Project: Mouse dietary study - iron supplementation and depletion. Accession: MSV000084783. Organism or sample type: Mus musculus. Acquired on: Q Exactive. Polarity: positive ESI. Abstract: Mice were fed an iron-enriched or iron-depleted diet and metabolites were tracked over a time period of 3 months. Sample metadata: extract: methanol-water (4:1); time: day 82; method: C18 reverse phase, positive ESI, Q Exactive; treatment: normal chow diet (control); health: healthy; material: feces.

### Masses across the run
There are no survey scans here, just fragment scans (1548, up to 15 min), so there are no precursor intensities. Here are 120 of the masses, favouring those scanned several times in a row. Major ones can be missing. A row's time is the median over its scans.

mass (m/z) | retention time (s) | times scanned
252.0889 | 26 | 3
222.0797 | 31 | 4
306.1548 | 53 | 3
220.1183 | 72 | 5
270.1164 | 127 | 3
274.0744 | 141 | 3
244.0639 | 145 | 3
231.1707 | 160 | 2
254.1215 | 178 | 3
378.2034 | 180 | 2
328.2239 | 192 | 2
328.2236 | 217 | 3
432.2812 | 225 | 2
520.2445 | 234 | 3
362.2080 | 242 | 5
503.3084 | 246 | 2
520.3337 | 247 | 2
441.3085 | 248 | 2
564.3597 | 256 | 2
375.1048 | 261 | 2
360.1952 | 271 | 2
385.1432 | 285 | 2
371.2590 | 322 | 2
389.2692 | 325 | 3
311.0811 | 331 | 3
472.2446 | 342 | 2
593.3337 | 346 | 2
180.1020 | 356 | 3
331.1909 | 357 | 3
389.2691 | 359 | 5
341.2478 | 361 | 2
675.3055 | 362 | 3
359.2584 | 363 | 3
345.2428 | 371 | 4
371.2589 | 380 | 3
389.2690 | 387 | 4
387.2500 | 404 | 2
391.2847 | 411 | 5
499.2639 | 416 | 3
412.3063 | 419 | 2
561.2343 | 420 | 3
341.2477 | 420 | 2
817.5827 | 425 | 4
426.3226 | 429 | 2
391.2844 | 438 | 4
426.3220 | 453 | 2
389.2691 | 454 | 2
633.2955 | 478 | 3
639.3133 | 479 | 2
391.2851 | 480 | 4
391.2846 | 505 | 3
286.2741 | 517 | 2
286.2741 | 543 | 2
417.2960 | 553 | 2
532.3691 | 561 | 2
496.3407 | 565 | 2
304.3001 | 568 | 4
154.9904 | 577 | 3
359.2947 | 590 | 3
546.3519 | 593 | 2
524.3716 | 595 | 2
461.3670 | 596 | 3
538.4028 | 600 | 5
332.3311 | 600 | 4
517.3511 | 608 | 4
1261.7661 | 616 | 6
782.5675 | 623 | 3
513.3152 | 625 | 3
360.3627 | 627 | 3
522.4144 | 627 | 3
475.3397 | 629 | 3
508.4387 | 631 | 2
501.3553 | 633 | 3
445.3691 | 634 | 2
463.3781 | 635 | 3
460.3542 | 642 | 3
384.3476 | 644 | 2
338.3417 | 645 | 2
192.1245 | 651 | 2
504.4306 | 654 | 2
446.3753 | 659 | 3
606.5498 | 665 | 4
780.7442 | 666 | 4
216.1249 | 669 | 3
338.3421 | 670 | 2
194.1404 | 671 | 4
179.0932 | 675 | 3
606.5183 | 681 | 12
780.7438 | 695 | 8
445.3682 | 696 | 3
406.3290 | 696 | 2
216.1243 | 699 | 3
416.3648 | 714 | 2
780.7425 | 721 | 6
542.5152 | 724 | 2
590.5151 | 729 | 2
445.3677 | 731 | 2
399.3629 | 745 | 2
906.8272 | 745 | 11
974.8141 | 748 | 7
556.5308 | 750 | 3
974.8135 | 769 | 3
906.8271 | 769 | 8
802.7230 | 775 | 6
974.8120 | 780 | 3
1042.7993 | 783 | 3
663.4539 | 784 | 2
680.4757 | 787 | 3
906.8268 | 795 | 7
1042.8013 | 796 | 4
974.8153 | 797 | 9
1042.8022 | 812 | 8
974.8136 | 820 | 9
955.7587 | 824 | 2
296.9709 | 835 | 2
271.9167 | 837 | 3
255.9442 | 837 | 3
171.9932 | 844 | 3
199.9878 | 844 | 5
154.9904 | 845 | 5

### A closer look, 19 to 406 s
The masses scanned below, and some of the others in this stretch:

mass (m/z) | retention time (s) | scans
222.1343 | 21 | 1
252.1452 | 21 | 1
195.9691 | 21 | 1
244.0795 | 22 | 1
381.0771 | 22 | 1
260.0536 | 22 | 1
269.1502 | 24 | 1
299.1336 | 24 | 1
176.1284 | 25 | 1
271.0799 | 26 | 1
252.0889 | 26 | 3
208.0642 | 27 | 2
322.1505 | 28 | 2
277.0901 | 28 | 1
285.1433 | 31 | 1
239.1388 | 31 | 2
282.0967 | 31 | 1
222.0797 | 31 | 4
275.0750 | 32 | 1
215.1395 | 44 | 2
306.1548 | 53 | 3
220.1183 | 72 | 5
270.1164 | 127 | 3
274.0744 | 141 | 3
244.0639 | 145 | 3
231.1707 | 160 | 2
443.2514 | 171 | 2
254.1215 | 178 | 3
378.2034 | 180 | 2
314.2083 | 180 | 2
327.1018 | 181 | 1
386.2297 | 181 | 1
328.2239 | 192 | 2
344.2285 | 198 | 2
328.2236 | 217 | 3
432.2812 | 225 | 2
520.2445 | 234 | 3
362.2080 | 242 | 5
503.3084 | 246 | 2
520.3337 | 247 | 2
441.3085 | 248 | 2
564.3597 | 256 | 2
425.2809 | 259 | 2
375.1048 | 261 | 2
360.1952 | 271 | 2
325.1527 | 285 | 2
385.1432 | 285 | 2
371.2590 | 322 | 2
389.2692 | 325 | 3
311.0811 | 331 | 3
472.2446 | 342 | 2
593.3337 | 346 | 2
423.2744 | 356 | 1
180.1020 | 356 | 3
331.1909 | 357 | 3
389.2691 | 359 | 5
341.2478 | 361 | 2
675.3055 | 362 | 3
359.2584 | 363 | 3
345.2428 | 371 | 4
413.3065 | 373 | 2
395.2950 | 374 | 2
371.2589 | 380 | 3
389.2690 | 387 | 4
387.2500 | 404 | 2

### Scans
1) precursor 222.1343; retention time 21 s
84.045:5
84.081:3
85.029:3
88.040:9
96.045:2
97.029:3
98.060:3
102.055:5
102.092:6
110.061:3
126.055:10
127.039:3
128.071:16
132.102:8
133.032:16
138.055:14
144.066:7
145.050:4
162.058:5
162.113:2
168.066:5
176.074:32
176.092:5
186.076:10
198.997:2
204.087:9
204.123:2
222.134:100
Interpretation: Neutral losses: C2H6O to 176.092. Low-mass fragments fit 132.102 C6H14NO2+, 102.092 C5H12NO+, 102.055 C4H8NO2+, 88.040 C3H6NO2+, 84.081 C5H10N+.

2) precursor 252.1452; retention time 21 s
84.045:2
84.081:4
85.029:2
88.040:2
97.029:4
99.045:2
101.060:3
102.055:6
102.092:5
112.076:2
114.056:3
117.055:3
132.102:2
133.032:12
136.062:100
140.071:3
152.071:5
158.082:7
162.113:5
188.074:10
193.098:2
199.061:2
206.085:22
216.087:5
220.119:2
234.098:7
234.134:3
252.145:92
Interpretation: Low-mass fragments fit 136.062 C5H6N5+, 102.055 C4H8NO2+. Commonly read as 136.062 (protonated adenine), though other structures fit.

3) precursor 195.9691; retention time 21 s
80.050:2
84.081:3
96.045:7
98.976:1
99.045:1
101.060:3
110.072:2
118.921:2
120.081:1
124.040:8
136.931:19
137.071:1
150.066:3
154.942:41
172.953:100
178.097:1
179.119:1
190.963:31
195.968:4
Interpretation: Reads as inorganic or metal-containing ion.

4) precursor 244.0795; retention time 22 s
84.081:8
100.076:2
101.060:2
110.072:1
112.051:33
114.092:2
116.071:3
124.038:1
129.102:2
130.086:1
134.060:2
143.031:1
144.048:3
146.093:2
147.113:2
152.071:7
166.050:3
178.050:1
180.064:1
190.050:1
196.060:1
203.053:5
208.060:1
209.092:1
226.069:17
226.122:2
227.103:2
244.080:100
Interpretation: Neutral losses: H2O to 226.069. Likely formula C8H15NO6 ([M+Na]+, ion C8H15NNaO6+). Class: Organooxygen compounds.
Ranked candidates for C8H15NO6 [M+Na]+:
N-Acetyl-D-Mannosamine, CC(=O)NC(C=O)C(O)C(O)C(O)CO, p=29%
N-acetylglucosamine, CC(=O)NC1C(O)OC(CO)C(O)C1O, p=8%
not listed, p=63%

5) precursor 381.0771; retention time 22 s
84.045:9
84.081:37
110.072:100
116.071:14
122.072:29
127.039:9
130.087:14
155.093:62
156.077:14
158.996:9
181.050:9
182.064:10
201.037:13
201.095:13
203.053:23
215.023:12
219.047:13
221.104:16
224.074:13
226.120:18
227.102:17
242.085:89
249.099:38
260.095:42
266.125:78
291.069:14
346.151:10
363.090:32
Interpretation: Low-mass fragments fit 155.093 C6H11N4O+, 130.087 C6H12NO2+, 122.072 C6H8N3+, 110.072 C5H8N3+, 84.081 C5H10N+. Commonly read as 110.072 (histidine immonium), 84.081 (lysine or pipecolate immonium), though other structures fit.

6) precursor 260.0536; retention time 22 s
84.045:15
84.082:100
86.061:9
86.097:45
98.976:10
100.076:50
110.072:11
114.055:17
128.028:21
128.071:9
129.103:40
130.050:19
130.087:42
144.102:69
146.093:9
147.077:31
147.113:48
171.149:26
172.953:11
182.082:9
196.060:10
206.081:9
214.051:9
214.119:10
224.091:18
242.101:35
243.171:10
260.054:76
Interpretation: Elutes with scan 4, and together they fit one molecule, C8H15NO6, as [M+Na]+ there and [M+K]+ here. Without that clue: Low-mass fragments fit 130.050 C5H8NO3+, 114.055 C5H8NO2+, 110.072 C5H8N3+, 100.076 C5H10NO+, 84.045 C4H6NO+. Commonly read as 84.045 (glutamate or glutamine fragment), though other structures fit.

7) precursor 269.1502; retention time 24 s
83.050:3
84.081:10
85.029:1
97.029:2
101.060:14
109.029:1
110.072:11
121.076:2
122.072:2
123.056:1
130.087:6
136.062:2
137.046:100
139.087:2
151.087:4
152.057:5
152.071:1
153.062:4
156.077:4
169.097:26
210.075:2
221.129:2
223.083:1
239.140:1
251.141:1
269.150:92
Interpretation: Low-mass fragments fit 169.097 C8H13N2O2+, 130.087 C6H12NO2+, 110.072 C5H8N3+, 101.060 C5H9O2+, 84.081 C5H10N+.

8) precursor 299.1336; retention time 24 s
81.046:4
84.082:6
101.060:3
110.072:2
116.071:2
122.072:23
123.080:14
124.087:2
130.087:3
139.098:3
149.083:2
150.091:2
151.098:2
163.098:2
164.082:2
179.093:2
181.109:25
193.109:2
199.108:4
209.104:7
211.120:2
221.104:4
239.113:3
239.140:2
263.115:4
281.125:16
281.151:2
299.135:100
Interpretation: Neutral losses: C2H4O2 to 239.113. Low-mass fragments fit 139.098 C6H11N4+, 130.087 C6H12NO2+, 122.072 C6H8N3+, 84.082 C5H10N+, 81.046 C4H5N2+. Commonly read as 84.082 (lysine or pipecolate immonium), though other structures fit.

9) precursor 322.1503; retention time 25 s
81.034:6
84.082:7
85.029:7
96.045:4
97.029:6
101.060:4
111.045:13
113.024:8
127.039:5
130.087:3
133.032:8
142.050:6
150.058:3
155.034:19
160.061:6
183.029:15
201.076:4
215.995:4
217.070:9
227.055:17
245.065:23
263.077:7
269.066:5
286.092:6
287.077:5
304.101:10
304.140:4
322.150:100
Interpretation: Neutral losses: H2O to 304.140, C3H9N to 263.077. Best ion formula, uncertain: C13H24NO8+. This scan alone may not settle the call.

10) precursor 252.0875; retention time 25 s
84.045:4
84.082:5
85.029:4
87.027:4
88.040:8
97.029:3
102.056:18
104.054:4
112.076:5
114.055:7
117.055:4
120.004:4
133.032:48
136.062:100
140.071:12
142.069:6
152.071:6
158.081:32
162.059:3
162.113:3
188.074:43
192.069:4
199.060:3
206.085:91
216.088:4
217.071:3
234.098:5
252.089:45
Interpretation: Low-mass fragments fit 158.081 C7H12NO3+, 140.071 C7H10NO2+, 136.062 C5H6N5+, 102.056 C4H8NO2+, 88.040 C3H6NO2+. Commonly read as 136.062 (protonated adenine), though other structures fit.

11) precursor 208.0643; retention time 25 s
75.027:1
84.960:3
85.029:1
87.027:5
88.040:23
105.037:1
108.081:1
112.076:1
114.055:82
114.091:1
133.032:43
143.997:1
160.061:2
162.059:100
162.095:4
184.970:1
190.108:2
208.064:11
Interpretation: Neutral losses: CH2O2 to 162.059, C2H5NO2 to 133.032. Assigned product ions: 162.059 C6H12NO2S+, 133.032 C5H9O2S+, 114.055 C5H8NO2+, 88.040 C3H6NO2+. [M+H]+ of C7H13NO4S, probably 2-(carboxymethylamino)-4-methylsulfanylbutanoic acid, CSCCC(NCC(=O)O)C(=O)O. Class: Carboxylic acids and derivatives.
Ranked candidates for C7H13NO4S [M+H]+:
2-(carboxymethylamino)-4-methylsulfanylbutanoic acid, CSCCC(NCC(=O)O)C(=O)O, p=74%
not listed, p=26%

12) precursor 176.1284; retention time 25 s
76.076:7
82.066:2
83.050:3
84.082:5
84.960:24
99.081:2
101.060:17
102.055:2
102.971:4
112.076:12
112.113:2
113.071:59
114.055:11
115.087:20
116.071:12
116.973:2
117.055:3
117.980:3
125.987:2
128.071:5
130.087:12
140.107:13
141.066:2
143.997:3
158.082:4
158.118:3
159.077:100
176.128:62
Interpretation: Neutral losses: 2 H2O to 140.107, C2H6O to 130.087. The ion is C8H18NO3+. This scan alone may not settle the call. Some main peaks are unassigned, so the spectrum may be mixed.

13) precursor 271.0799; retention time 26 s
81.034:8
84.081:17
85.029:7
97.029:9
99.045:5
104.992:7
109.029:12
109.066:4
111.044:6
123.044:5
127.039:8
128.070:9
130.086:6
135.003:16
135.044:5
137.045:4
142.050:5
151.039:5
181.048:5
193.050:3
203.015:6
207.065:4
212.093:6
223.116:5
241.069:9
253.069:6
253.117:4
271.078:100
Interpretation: Neutral losses: H2O to 253.069, CH2O to 241.069, CH2O2 + H2O to 207.065. Low-mass fragments fit 127.039 C6H7O3+, 109.029 C6H5O2+, 97.029 C5H5O2+, 84.081 C5H10N+, 81.034 C5H5O+. Commonly read as 84.081 (lysine or pipecolate immonium), though other structures fit.

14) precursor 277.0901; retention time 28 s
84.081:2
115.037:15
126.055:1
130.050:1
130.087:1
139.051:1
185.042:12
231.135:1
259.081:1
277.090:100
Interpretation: Neutral losses: C6H10O5 to 115.037. Low-mass fragments fit 84.081 C5H10N+.

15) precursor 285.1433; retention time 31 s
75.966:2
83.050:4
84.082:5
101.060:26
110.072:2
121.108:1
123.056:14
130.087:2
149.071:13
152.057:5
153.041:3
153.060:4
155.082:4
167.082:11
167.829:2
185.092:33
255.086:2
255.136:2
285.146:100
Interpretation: Low-mass fragments fit 167.082 C8H11N2O2+, 130.087 C6H12NO2+, 123.056 C6H7N2O+, 110.072 C5H8N3+, 101.060 C5H9O2+.

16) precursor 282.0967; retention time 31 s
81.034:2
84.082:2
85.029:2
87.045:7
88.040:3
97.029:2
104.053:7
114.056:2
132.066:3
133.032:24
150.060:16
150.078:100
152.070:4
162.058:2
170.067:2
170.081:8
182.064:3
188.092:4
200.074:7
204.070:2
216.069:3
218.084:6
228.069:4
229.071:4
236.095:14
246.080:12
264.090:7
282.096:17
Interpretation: Low-mass fragments fit 150.078 C6H8N5+, 87.045 C4H7O2+.

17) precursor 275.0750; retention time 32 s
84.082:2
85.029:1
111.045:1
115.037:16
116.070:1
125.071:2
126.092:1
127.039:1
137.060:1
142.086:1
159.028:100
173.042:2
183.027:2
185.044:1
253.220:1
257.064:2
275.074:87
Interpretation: Ranked ion formulas (unconfirmed): C10H12N4NaO4+, score 0.10.

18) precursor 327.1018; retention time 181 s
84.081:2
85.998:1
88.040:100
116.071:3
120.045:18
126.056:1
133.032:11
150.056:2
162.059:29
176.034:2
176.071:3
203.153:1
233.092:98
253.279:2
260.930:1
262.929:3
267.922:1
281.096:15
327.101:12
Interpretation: Peaks explained: 233.092 C12H13N2O3+, 162.059 C6H12NO2S+, 120.045 C7H6NO+, 88.040 C3H6NO2+. Likely formula C14H18N2O5S ([M+H]+, ion C14H19N2O5S+). Class: Carboxylic acids and derivatives.

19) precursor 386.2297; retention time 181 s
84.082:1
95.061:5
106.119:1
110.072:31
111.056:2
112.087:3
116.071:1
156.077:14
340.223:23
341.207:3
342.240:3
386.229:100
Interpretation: Assigned ions: 340.223 C17H30N3O4+, 156.077 C6H10N3O2+, 110.072 C5H8N3+. Best ion formula, uncertain: C18H32N3O6+. Class: Carboxylic acids and derivatives.

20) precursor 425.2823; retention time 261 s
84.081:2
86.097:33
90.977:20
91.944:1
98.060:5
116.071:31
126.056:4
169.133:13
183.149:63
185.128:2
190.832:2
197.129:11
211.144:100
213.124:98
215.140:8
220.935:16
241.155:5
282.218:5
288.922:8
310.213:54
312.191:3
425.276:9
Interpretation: Low-mass fragments fit 116.071 C5H10NO2+, 86.097 C5H12N+. Commonly read as 86.097 (leucine or isoleucine immonium), though other structures fit.

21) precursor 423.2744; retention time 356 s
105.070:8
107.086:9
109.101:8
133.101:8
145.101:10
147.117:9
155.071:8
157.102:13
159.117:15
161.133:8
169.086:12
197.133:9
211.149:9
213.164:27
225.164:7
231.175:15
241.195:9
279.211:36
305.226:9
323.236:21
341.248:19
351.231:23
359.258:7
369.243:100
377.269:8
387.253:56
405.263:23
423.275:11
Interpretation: Neutral losses: 3 H2O to 369.243. Likely formula C24H38O6 ([M+H]+, ion C24H39O6+). Class: Steroids and steroid derivatives. This scan alone may not settle the call.
Ranked candidates for C24H38O6 [M+H]+:
CC(CCC(=O)O)C1CCC2C3C(O)CC4CC(O)CCC4(C)C3C(=O)C(O)C12C, p=21%
CC(CCC(=O)O)C1CCC2C3C(=O)C(O)C4CC(O)CCC4(C)C3CC(O)C12C, p=9%
CC(CCC(=O)O)C1CCC2C3C(O)CC4CC(O)CCC4(C)C3CC(=O)OC12C, p=5%
not listed, p=65%

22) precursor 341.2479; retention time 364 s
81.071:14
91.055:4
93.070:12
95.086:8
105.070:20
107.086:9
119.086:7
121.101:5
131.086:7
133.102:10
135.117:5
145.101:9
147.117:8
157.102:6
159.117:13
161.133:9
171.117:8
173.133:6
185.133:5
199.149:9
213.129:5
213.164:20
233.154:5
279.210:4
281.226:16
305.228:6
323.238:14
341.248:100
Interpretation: Neutral losses: H2O to 323.238, 2 H2O to 305.228. Assigned ions: 323.238 C23H31O+, 213.164 C16H21+, 159.117 C12H15+, 105.070 C8H9+, 93.070 C7H9+, 81.071 C6H9+. Likely formula C23H36O4 ([M+H-2H2O]+, ion C23H33O2+). Class: Steroids and steroid derivatives.
Ranked candidates for C23H36O4 [M+H-2H2O]+:
CC(CC(=O)O)C1CCC2C3C=CC4CC(O)CCC4(C)C3CC(O)C12C, p=8%
CC(CC(=O)O)C1C=CC2C3C(O)CC4CC(O)CCC4(C)C3CCC12C (in silico), p=3%
not listed, p=89%

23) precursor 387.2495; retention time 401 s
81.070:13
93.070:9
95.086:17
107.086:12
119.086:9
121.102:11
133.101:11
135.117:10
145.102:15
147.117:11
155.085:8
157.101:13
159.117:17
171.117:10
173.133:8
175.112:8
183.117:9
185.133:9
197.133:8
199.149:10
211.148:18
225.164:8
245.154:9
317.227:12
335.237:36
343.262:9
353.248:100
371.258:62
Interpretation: Best ion formula, uncertain: C22H36NaO4+. This scan alone may not settle the call.

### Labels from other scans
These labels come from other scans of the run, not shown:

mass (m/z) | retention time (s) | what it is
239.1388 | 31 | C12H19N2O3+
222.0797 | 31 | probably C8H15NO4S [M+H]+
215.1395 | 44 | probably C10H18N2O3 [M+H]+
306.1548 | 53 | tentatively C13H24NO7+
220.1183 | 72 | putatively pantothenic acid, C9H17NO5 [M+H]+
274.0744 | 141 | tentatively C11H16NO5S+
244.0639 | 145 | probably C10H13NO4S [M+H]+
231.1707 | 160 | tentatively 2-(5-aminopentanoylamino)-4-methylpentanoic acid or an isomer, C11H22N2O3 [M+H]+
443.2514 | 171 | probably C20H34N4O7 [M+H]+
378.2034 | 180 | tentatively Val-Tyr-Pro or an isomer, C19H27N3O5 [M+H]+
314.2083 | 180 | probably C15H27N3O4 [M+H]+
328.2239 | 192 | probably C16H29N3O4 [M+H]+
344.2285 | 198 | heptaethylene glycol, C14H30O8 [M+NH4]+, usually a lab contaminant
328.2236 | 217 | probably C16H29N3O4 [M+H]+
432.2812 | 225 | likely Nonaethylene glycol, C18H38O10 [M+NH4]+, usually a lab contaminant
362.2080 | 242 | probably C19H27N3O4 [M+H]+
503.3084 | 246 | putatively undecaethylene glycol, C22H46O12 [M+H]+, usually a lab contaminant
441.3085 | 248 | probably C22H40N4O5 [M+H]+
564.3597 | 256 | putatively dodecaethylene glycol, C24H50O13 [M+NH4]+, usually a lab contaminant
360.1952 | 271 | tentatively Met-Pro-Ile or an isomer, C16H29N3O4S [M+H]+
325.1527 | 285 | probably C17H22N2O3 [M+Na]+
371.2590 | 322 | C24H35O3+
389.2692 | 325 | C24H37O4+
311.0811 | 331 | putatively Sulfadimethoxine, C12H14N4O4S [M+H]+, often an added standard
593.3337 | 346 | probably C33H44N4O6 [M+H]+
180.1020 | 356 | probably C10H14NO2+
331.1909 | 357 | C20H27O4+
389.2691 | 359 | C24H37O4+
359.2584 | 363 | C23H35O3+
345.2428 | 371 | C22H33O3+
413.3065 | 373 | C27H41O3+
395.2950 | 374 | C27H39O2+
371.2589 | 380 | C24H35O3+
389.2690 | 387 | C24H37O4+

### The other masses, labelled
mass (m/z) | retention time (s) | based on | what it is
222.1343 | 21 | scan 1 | unknown
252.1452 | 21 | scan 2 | unknown
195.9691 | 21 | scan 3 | probably an inorganic or metal-containing ion
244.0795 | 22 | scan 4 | probably C8H15NO6 [M+Na]+
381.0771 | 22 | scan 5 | unknown
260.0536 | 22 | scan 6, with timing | probably [M+K]+ of the molecule that gives 244.0795 (C8H15NO6)
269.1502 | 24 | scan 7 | unknown
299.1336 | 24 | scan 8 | unknown
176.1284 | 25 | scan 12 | probably C8H18NO3+ (the spectrum may be mixed)
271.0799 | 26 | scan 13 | unknown
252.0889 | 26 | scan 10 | unknown
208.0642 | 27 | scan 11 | likely 2-(carboxymethylamino)-4-methylsulfanylbutanoic acid, C7H13NO4S [M+H]+
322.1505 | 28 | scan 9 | tentatively C13H24NO8+
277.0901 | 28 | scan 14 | unknown
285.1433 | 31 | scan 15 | unknown
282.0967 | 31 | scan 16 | unknown
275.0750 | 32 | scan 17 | unknown
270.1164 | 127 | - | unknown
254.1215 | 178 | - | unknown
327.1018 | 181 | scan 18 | probably C14H18N2O5S [M+H]+
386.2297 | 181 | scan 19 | tentatively C18H32N3O6+
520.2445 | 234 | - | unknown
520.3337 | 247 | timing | probably [M+NH4]+ of the molecule that gives 503.3084 (putatively undecaethylene glycol), usually a lab contaminant
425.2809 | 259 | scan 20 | unknown
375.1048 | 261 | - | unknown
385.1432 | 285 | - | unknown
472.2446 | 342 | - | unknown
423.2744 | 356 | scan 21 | probably C24H38O6 [M+H]+
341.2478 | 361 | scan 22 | probably C23H36O4 [M+H-2H2O]+
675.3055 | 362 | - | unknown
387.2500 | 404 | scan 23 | tentatively C22H36NaO4+

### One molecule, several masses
- At 22 s, 2 masses probably come from one molecule, C8H15NO6: 244.0795 [M+Na]+ and 260.0536 [M+K]+.
- At 246 s, 2 masses probably come from one molecule, putatively undecaethylene glycol (C22H46O12), usually a lab contaminant: 503.3084 [M+H]+ and 520.3337 [M+NH4]+.